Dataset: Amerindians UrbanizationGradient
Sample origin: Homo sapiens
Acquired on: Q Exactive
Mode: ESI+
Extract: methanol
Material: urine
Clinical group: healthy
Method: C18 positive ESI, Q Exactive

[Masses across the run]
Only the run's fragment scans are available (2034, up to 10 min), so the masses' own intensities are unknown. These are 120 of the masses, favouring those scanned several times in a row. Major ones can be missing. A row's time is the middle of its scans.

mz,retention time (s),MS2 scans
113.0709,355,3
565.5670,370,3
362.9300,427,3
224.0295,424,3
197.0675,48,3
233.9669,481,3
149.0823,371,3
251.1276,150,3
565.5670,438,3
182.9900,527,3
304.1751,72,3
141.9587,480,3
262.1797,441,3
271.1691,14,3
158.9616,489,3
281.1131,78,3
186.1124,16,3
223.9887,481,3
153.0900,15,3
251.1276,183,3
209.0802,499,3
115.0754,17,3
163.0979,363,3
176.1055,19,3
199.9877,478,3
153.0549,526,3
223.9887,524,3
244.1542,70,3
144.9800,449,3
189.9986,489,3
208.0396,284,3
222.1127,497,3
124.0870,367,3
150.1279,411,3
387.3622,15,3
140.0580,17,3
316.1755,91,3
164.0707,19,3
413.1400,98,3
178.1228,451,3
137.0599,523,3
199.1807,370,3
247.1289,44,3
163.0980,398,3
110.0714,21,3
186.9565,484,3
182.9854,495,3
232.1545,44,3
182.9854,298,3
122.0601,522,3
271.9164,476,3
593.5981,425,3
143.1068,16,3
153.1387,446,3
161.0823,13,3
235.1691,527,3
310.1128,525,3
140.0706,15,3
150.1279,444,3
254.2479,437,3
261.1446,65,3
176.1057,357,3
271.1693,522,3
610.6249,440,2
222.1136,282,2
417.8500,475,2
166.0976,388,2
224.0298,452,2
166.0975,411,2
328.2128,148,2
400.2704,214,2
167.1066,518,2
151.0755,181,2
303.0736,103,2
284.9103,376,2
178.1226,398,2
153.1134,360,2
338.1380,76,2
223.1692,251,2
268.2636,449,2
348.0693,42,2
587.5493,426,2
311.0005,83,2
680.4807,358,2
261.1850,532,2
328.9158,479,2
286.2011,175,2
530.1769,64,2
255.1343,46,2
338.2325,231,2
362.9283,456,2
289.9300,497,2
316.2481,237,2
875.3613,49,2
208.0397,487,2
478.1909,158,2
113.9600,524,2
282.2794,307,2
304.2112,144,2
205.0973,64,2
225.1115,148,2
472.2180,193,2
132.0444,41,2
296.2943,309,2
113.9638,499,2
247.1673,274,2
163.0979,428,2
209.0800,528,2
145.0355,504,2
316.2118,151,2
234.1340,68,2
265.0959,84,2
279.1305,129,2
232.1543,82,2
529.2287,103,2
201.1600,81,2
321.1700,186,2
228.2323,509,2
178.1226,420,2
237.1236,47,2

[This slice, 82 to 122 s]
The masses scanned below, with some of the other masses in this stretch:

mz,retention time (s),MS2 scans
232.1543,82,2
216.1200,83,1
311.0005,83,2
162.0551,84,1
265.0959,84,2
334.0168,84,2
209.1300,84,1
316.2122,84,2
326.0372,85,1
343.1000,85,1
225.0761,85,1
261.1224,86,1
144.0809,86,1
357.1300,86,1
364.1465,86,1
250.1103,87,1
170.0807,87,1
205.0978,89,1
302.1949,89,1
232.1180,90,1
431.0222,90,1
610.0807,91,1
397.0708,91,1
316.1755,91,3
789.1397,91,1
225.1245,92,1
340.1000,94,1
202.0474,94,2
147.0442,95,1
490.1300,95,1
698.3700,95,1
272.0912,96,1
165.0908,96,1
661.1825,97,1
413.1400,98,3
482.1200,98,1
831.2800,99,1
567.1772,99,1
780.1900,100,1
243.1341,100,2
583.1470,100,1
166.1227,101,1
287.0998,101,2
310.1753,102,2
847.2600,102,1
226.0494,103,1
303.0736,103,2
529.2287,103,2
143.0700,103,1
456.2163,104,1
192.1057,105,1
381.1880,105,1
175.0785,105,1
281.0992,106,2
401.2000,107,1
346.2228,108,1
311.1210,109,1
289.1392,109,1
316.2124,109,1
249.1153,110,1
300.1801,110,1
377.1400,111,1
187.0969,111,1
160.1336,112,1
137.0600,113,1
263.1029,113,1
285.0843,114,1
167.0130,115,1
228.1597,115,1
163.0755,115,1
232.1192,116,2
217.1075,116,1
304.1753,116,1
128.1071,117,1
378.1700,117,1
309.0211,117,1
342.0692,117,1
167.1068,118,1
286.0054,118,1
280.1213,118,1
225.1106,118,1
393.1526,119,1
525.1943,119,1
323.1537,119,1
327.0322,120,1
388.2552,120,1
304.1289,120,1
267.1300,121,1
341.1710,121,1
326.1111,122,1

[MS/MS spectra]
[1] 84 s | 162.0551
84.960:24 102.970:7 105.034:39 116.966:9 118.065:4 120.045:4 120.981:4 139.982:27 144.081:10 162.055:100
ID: Neutral losses: C2H2O to 120.045, CO2 to 118.065. Fragments: 120.045 C7H6NO+, 118.065 C8H8N+, 105.034 C7H5O+. Ion formula probably C9H8NO2+.

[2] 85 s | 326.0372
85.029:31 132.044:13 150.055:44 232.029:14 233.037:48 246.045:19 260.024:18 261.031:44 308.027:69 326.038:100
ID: Neutral losses: H2O to 308.027. Fragments: 308.027 C11H10N5O2S2+, 150.055 C8H8NO2+, 85.029 C4H5O2+. Likely Urothion, CSc1c(C(O)CO)sc2nc3nc(N)[nH]c(=O)c3nc12 (C11H11N5O3S2, [M+H]+).
Possible structures for C11H11N5O3S2 [M+H]+ (probability):
  Urothion, CSc1c(C(O)CO)sc2nc3nc(N)[nH]c(=O)c3nc12, p=76%
  none of these, p=24%

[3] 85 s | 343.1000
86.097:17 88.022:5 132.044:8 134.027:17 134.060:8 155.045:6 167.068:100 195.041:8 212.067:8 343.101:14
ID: Neutral losses: C6H8O6 to 167.068. Fragments with one fitting formula: 155.045 C6H7N2O3+, 86.097 C5H12N+. Often a marker: 86.097 (leucine or isoleucine immonium); isomers are possible.

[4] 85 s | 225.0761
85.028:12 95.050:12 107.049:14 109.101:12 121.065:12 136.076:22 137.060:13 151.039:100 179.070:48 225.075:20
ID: Neutral losses: CH2O2 to 179.070. Peaks explained: 179.070 C10H11O3+, 151.039 C8H7O3+, 137.060 C8H9O2+, 121.065 C8H9O+, 107.049 C7H7O+, 95.050 C6H7O+. Ion formula probably C11H13O5+.

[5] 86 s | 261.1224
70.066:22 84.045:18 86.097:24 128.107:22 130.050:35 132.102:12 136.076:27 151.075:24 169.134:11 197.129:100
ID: Ion formula probably C14H17N2O3+. A better scan would help confirm this.
Possible structures for C14H16N2O3 [M+H]+ (probability):
  cyclo(tyrosyl-prolyl), O=C1NC(Cc2ccc(O)cc2)C(=O)N2CCCC12, p=10%
  none of these, p=90%

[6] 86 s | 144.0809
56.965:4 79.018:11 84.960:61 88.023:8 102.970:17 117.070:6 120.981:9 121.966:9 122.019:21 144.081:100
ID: Ion formula probably C10H10N+. A better scan would help confirm this. Much of the strong signal is not assigned to this ion.

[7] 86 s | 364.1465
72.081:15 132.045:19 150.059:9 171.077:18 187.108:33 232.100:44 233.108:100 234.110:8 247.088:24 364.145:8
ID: Fragment formulas: 247.088 C16H11N2O+, 233.108 C16H13N2+, 132.045 C8H6NO+. Likely formula C24H17N3O ([M+H]+, ion C24H18N3O+). Likely class: Indoles and derivatives.

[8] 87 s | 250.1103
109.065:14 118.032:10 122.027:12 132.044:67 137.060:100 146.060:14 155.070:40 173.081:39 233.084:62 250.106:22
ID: Assigned ions: 233.084 C10H17O4S+, 173.081 C8H13O4+, 155.070 C8H11O3+, 146.060 C9H8NO+, 137.060 C8H9O2+, 132.044 C8H6NO+. Ion formula probably C10H20NO4S+.

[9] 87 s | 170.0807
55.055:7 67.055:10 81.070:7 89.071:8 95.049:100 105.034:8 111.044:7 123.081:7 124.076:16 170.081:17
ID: Neutral losses: CH2O2 to 124.076, C2H5NO2 to 95.049. Fragments: 124.076 C7H10NO+, 105.034 C7H5O+, 95.049 C6H7O+, 67.055 C5H7+. Likely formula C8H11NO3 ([M+H]+, ion C8H12NO3+).
Possible structures for C8H11NO3 [M+H]+ (probability):
  2-[[(2E,4E)-hexa-2,4-dienoyl]amino]acetic acid, CC=CC=CC(=O)NCC(=O)O (in silico), p=15%
  none of these, p=85%

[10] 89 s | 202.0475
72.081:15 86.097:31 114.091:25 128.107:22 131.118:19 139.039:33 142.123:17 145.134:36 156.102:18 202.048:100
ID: Ion formula probably C9H9NNaO3+. Another ion of the same compound would help confirm this. Much of the strong signal is not assigned to this ion.

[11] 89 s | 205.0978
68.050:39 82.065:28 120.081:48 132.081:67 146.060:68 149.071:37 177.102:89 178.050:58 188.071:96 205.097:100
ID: Peaks explained: 188.071 C11H10NO2+, 177.102 C10H13N2O+, 146.060 C9H8NO+. Likely formula C11H12N2O2 ([M+H]+, ion C11H13N2O2+).
Possible structures (probability):
  Tryptophan, NC(Cc1c[nH]c2ccccc12)C(=O)O as [M+H]+, p=20%
  7,11-diazatricyclo[7.3.1.02,7]trideca-2,4-diene-6,10-dione, O=c1cccc2n1CC1CC2CN=C1O as [M+H]+, p=6%
  Glycyl-phenylalanine, NCC(=O)NC(Cc1ccccc1)C(=O)O as [M+H-H2O]+, p=6%
  O=C1CNC(=O)C(Cc2ccccc2)N1 as [M+H]+, p=5%
  6-hydroxy-2,3,4,4a,9,9a-hexahydropyrido[3,4-b]indol-1-one, O=C1NCCC2c3cc(O)ccc3NC12 as [M+H]+, p=4%
  none of these, p=59%

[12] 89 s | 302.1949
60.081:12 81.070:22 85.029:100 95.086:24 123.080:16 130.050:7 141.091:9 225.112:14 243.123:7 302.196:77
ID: Peaks explained: 95.086 C7H11+, 85.029 C4H5O2+. acylcarnitine; CAR 8:1;O; C15H27NO5; [M+H]+. Only the carbons, unsaturation and extra oxygens of the chain are known.

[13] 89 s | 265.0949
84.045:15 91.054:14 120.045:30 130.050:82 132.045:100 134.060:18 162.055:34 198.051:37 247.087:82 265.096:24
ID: Fragments with one fitting formula: 130.050 C5H8NO3+, 91.054 C7H7+, 84.045 C4H6NO+. Often a marker: 84.045 (glutamate or glutamine fragment); isomers are possible.

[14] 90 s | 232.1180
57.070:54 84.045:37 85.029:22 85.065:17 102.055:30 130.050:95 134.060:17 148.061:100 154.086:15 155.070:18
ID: Assigned product ions: 148.061 C5H10NO4+, 130.050 C5H8NO3+. Likely formula C10H17NO5 ([M+H]+, ion C10H18NO5+). Likely class: Carboxylic acids and derivatives.
Possible structures for C10H17NO5 [M+H]+ (probability):
  CC(C)CC(=O)NC(CCC(=O)O)C(=O)O, p=18%
  2-(2-methylbutanoylamino)pentanedioic acid, CCC(C)C(=O)NC(CCC(=O)O)C(=O)O, p=10%
  none of these, p=72%

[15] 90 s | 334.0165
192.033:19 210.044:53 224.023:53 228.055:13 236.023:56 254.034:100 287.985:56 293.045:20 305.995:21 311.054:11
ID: Likely calcium adduct ion: CaC12H12N3O4S+.

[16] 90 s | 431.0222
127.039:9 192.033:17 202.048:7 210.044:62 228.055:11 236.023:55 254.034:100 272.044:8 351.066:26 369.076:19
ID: Neutral losses: SO3 to 351.066. Tentative formulas, best first: C15H15N2O9S2+ 0.62. The first would be C15H14N2O9S2 as [M+H]+. Assuming C15H15N2O9S2+: assigned product ions: 351.066 C15H15N2O6S+, 236.023 C7H10NO6S+, 192.033 C6H10NO4S+, 127.039 C6H7O3+.

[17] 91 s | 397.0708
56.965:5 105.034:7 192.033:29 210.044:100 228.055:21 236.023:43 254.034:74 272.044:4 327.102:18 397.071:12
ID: Tentative formulas, best first: C16H17N2O8S+ 0.39.

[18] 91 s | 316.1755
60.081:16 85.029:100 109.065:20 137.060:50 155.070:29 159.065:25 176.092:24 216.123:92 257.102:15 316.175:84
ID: Fragment formulas: 216.123 C10H18NO4+, 176.092 C7H14NO4+, 159.065 C7H11O4+, 155.070 C8H11O3+, 137.060 C8H9O2+, 85.029 C4H5O2+. Lipid: CAR 8:2;O2 (C15H25NO6, [M+H]+).

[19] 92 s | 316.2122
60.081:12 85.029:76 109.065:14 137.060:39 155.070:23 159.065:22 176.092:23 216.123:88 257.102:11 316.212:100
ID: acylcarnitine; CAR 9:1;O; C16H29NO5; [M+H]+.

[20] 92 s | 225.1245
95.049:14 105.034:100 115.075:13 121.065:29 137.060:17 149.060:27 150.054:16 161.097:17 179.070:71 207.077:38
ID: Ion formula probably C11H17N2O3+. A better scan would help confirm this.

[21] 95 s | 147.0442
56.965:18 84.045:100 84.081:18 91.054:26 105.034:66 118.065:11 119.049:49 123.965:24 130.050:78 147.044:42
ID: Neutral losses: CO to 119.049, C2H2O to 105.034. Fragments with one fitting formula: 91.054 C7H7+, 84.081 C5H10N+, 84.045 C4H6NO+. Often a marker: 91.054 (benzyl or tropylium), 84.081 (lysine or pipecolate immonium), 84.045 (glutamate or glutamine fragment); isomers are possible.

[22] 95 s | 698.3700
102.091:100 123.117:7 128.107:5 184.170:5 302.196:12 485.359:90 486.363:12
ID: Fragments with one fitting formula: 128.107 C7H14NO+, 123.117 C9H15+, 102.091 C5H12NO+.

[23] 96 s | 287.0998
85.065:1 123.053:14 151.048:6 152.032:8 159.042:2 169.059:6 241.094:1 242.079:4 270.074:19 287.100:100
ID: [M+Na]+ of Phenylacetylglutamine (C13H16N2O4); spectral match. NC(=O)CCC(NC(=O)Cc1ccccc1)C(=O)O. Compound class: Organic acids and derivatives / Carboxylic acids and derivatives.

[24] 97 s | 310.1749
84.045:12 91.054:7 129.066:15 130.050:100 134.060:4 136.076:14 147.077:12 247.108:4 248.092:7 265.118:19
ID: Neutral losses: C2H7N to 265.118. Peaks explained: 265.118 C13H17N2O4+, 130.050 C5H8NO3+, 129.066 C5H9N2O2+. Ion formula probably C15H24N3O4+. Likely class: Carboxylic acids and derivatives.

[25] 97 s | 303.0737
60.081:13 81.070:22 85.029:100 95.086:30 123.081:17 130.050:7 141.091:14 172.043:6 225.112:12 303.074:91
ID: Appears at about the same time as scan 23, and the two masses fit one molecule, C13H16N2O4, as [M+Na]+ there and [M+K]+ here. Likely Phenylacetylglutamine, NC(=O)CCC(NC(=O)Cc1ccccc1)C(=O)O (C13H16N2O4, [M+K]+). Another ion of the same compound would help confirm this.

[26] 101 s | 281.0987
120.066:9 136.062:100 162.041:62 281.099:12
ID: Peaks explained: 162.041 C6H4N5O+, 136.062 C5H6N5+, 120.066 C4H10NO3+. [M+H]+ of C10H12N6O4; best candidate, uncertain: 3-hydroxy-2-(7H-purin-6-ylcarbamoylamino)butanoic acid, CC(O)C(NC(=O)Nc1ncnc2nc[nH]c12)C(=O)O.
Possible structures for C10H12N6O4 [M+H]+ (probability):
  3-hydroxy-2-(7H-purin-6-ylcarbamoylamino)butanoic acid, CC(O)C(NC(=O)Nc1ncnc2nc[nH]c12)C(=O)O, p=66%
  none of these, p=34%

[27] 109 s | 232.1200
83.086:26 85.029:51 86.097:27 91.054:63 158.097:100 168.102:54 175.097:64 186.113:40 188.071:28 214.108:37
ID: Fragments with one fitting formula: 158.097 C11H12N+, 86.097 C5H12N+, 85.029 C4H5O2+, 83.086 C6H11+. Often a marker: 86.097 (leucine or isoleucine immonium); isomers are possible.

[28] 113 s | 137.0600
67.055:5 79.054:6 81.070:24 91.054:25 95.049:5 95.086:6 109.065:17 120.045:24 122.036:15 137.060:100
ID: Neutral losses: CO to 109.065, C2H2O to 95.049, CH2O2 to 91.054. Assigned ions: 109.065 C7H9O+, 91.054 C7H7+, 81.070 C6H9+, 79.054 C6H7+. Likely formula C8H8O2 ([M+H]+, ion C8H9O2+).
Possible structures for C8H8O2 [M+H]+ (probability):
  4-ethylcyclohexa-3,5-diene-1,2-dione, CCC1=CC(=O)C(=O)C=C1, p=5%
  3-ethylcyclohexa-3,5-diene-1,2-dione, CCC1=CC=CC(=O)C1=O, p=5%
  2,6-Dimethylbenzoquinone, CC1=CC(=O)C=C(C)C1=O, p=4%
  none of these, p=86%

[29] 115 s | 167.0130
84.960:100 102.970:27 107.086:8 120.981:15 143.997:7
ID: Reads as inorganic or metal-containing ion.

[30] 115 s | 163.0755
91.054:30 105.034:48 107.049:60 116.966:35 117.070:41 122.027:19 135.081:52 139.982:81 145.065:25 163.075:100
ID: Neutral losses: H2O to 145.065, CO to 135.081, CH2O2 to 117.070. Assigned ions: 135.081 C9H11O+, 107.049 C7H7O+. Composition C10H11O2+; not identified further.

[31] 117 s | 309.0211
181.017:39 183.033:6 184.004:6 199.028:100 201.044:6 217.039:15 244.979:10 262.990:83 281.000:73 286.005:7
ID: Likely calcium adduct ion: CaC11H13N2O4S+.

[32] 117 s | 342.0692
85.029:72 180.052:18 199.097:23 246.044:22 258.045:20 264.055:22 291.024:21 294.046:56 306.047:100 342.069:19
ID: Neutral losses: 2 H2O to 306.047. Fragments with one fitting formula: 85.029 C4H5O2+. Tentative formulas, best first: C11H20NO7S2+ 0.13.

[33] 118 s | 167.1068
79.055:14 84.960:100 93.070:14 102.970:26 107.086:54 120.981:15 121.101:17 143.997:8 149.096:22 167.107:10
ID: Neutral losses: H2O to 149.096, CH2O2 to 121.101, C2H4O2 to 107.086. Assigned ions: 149.096 C10H13O+, 121.101 C9H13+, 107.086 C8H11+. Likely formula C10H14O2 ([M+H]+, ion C10H15O2+). Much of the strong signal is not assigned to this ion.

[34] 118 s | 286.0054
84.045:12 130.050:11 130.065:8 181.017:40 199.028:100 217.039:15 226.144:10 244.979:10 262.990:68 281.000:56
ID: Fragments with one fitting formula: 84.045 C4H6NO+.

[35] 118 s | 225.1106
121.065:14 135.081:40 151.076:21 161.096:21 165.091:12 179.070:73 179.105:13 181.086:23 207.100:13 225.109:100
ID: Neutral losses: H2O to 207.100, CH2O2 to 179.105. Likely formula C10H18O4 ([M+Na]+, ion C10H18NaO4+). Another ion of the same compound would help confirm this.

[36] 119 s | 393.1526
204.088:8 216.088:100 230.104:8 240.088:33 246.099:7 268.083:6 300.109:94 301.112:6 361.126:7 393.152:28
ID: Fragment formulas: 300.109 C14H14N5O3+, 230.104 C11H12N5O+, 216.088 C10H10N5O+, 204.088 C9H10N5O+. [M+H]+ of C16H20N6O6; best candidate, uncertain: COC(=O)NC(C(=O)OC)C(O)Cc1c(C)nc2n(C)c3nc[nH]c3c(=O)n12. Likely class: Carboxylic acids and derivatives.
Possible structures for C16H20N6O6 [M+H]+ (probability):
  COC(=O)NC(C(=O)OC)C(O)Cc1c(C)nc2n(C)c3nc[nH]c3c(=O)n12, p=67%
  COC(=O)NC(CC(O)c1c(C)nc2n(C)c3nc[nH]c3c(=O)n12)C(=O)OC (in silico), p=3%
  none of these, p=30%

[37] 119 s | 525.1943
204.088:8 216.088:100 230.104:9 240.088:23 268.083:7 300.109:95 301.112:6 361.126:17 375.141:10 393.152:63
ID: Neutral losses: C5H8O4 to 393.152. Assigned ions: 230.104 C11H12N5O+, 216.088 C10H10N5O+, 204.088 C9H10N5O+. [M+H]+ of C21H28N6O10; best candidate, uncertain: COC(=O)NC(C(=O)OC)C(O)Cc1c(C)nc2n(C)c3c(ncn3C3OC(CO)C(O)C3O)c(=O)n12. Likely class: Purine nucleosides.
Possible structures for C21H28N6O10 [M+H]+ (probability):
  COC(=O)NC(C(=O)OC)C(O)Cc1c(C)nc2n(C)c3c(ncn3C3OC(CO)C(O)C3O)c(=O)n12, p=59%
  none of these, p=41%

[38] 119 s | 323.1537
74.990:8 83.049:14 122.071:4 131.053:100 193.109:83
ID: Fragments with one fitting formula: 83.049 C5H7O+. Tentative formulas, best first: C15H23N4O2S+ 0.26.

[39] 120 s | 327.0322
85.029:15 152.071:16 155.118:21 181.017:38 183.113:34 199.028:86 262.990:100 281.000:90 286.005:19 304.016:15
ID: Fragments with one fitting formula: 85.029 C4H5O2+.

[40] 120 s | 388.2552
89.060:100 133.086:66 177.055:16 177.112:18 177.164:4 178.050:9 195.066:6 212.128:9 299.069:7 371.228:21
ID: Neutral losses: NH3 to 371.228. Assigned ions: 371.228 C16H35O9+, 177.112 C8H17O4+, 133.086 C6H13O3+, 89.060 C4H9O2+. Likely Octaethylene glycol, OCCOCCOCCOCCOCCOCCOCCOCCO (C16H34O9, [M+NH4]+). Likely class: Organooxygen compounds.
Possible structures for C16H34O9 [M+NH4]+ (probability):
  Octaethylene glycol, OCCOCCOCCOCCOCCOCCOCCOCCO, p=89%
  none of these, p=11%

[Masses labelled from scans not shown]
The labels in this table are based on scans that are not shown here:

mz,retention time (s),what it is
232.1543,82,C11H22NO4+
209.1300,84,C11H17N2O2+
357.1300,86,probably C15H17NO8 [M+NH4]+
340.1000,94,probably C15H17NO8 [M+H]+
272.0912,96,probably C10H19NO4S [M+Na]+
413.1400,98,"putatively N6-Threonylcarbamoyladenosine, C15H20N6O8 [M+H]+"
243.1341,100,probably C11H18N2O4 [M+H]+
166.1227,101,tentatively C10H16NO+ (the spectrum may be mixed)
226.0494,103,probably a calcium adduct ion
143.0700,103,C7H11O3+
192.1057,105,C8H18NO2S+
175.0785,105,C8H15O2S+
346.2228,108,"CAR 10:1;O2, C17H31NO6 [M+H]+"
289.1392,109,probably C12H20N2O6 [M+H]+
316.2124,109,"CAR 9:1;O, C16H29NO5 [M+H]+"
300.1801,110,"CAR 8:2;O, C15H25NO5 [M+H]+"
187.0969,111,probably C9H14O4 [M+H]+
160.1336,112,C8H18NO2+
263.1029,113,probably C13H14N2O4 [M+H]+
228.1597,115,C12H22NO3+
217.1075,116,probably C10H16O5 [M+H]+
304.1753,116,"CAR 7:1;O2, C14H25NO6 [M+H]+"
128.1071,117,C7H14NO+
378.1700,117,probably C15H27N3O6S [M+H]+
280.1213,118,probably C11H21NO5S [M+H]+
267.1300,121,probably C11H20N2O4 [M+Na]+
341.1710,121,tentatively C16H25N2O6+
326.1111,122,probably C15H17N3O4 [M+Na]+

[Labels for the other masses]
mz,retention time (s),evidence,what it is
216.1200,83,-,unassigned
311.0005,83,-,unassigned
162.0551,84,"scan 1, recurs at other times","tentatively C9H8NO2+ (perhaps background, or a peak's tail)"
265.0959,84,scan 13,unassigned
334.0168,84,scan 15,probably a calcium adduct ion
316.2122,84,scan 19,"CAR 9:1;O, C16H29NO5 [M+H]+"
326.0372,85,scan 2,"likely Urothion, C11H11N5O3S2 [M+H]+"
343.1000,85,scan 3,unassigned
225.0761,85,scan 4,tentatively C11H13O5+
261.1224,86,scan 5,tentatively C14H17N2O3+
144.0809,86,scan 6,tentatively C10H10N+ (the spectrum may be mixed)
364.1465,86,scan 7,probably C24H17N3O [M+H]+
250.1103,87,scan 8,tentatively C10H20NO4S+
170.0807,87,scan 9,probably C8H11NO3 [M+H]+
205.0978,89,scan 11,probably C11H12N2O2 [M+H]+
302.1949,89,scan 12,"CAR 8:1;O, C15H27NO5 [M+H]+"
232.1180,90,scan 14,probably C10H17NO5 [M+H]+
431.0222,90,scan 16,unassigned
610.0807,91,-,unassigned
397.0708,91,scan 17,unassigned
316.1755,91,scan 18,"CAR 8:2;O2, C15H25NO6 [M+H]+"
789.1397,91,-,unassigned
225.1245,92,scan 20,tentatively C11H17N2O3+
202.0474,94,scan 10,tentatively C9H9NNaO3+ (the spectrum may be mixed)
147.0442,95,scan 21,unassigned
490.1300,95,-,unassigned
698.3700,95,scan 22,unassigned
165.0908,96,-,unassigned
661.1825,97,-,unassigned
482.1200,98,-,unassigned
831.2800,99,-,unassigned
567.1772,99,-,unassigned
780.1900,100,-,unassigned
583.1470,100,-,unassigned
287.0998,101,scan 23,"putatively Phenylacetylglutamine, C13H16N2O4 [M+Na]+"
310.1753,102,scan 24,tentatively C15H24N3O4+
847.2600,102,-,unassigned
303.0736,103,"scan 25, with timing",probably [M+K]+ of the molecule that gives 287.0998 (putatively Phenylacetylglutamine)
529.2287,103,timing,probably [2M+H]+ of the molecule that gives 287.0998 (putatively Phenylacetylglutamine)
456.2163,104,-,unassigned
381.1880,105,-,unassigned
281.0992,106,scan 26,"tentatively 3-hydroxy-2-(7H-purin-6-ylcarbamoylamino)butanoic acid, C10H12N6O4 [M+H]+"
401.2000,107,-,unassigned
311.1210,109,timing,probably [M+Na]+ of the molecule that gives 289.1392 (C12H20N2O6)
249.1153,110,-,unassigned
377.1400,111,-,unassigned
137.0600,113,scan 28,probably C8H8O2 [M+H]+
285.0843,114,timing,probably [M+Na]+ of the molecule that gives 263.1029 (C13H14N2O4)
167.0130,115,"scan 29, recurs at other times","probably an inorganic or metal-containing ion (perhaps background, or a peak's tail)"
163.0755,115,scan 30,C10H11O2+
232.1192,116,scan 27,unassigned
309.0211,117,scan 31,probably a calcium adduct ion
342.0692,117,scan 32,unassigned
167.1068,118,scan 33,probably C10H14O2 [M+H]+ (the spectrum may be mixed)
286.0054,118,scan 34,unassigned
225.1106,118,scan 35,probably C10H18O4 [M+Na]+
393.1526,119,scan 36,"tentatively COC(=O)NC(C(=O)OC)C(O)Cc1c(C)nc2n(C)c3nc[nH]c3c(=O)n12, C16H20N6O6 [M+H]+"
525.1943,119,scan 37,"tentatively COC(=O)NC(C(=O)OC)C(O)Cc1c(C)nc2n(C)c3c(ncn3C3OC(CO)C(O)C3O)c(=O)n12, C21H28N6O10 [M+H]+"
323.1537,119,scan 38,unassigned
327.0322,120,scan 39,unassigned
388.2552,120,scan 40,"likely Octaethylene glycol, C16H34O9 [M+NH4]+, usually a lab contaminant"
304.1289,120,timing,probably [M+H]+ of the molecule that gives 326.1111 (C15H17N3O4)

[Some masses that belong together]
- At 101 s, 3 masses probably come from one molecule, putatively Phenylacetylglutamine (C13H16N2O4): 287.0998 [M+Na]+, 303.0736 [M+K]+ and 529.2287 [2M+H]+.
- At 109 s, 2 masses probably come from one molecule, C12H20N2O6: 289.1392 [M+H]+ and 311.1210 [M+Na]+.
- At 113 s, 2 masses probably come from one molecule, C13H14N2O4: 263.1029 [M+H]+ and 285.0843 [M+Na]+.
- At 122 s, 2 masses probably come from one molecule, C15H17N3O4: 326.1111 [M+Na]+ and 304.1289 [M+H]+.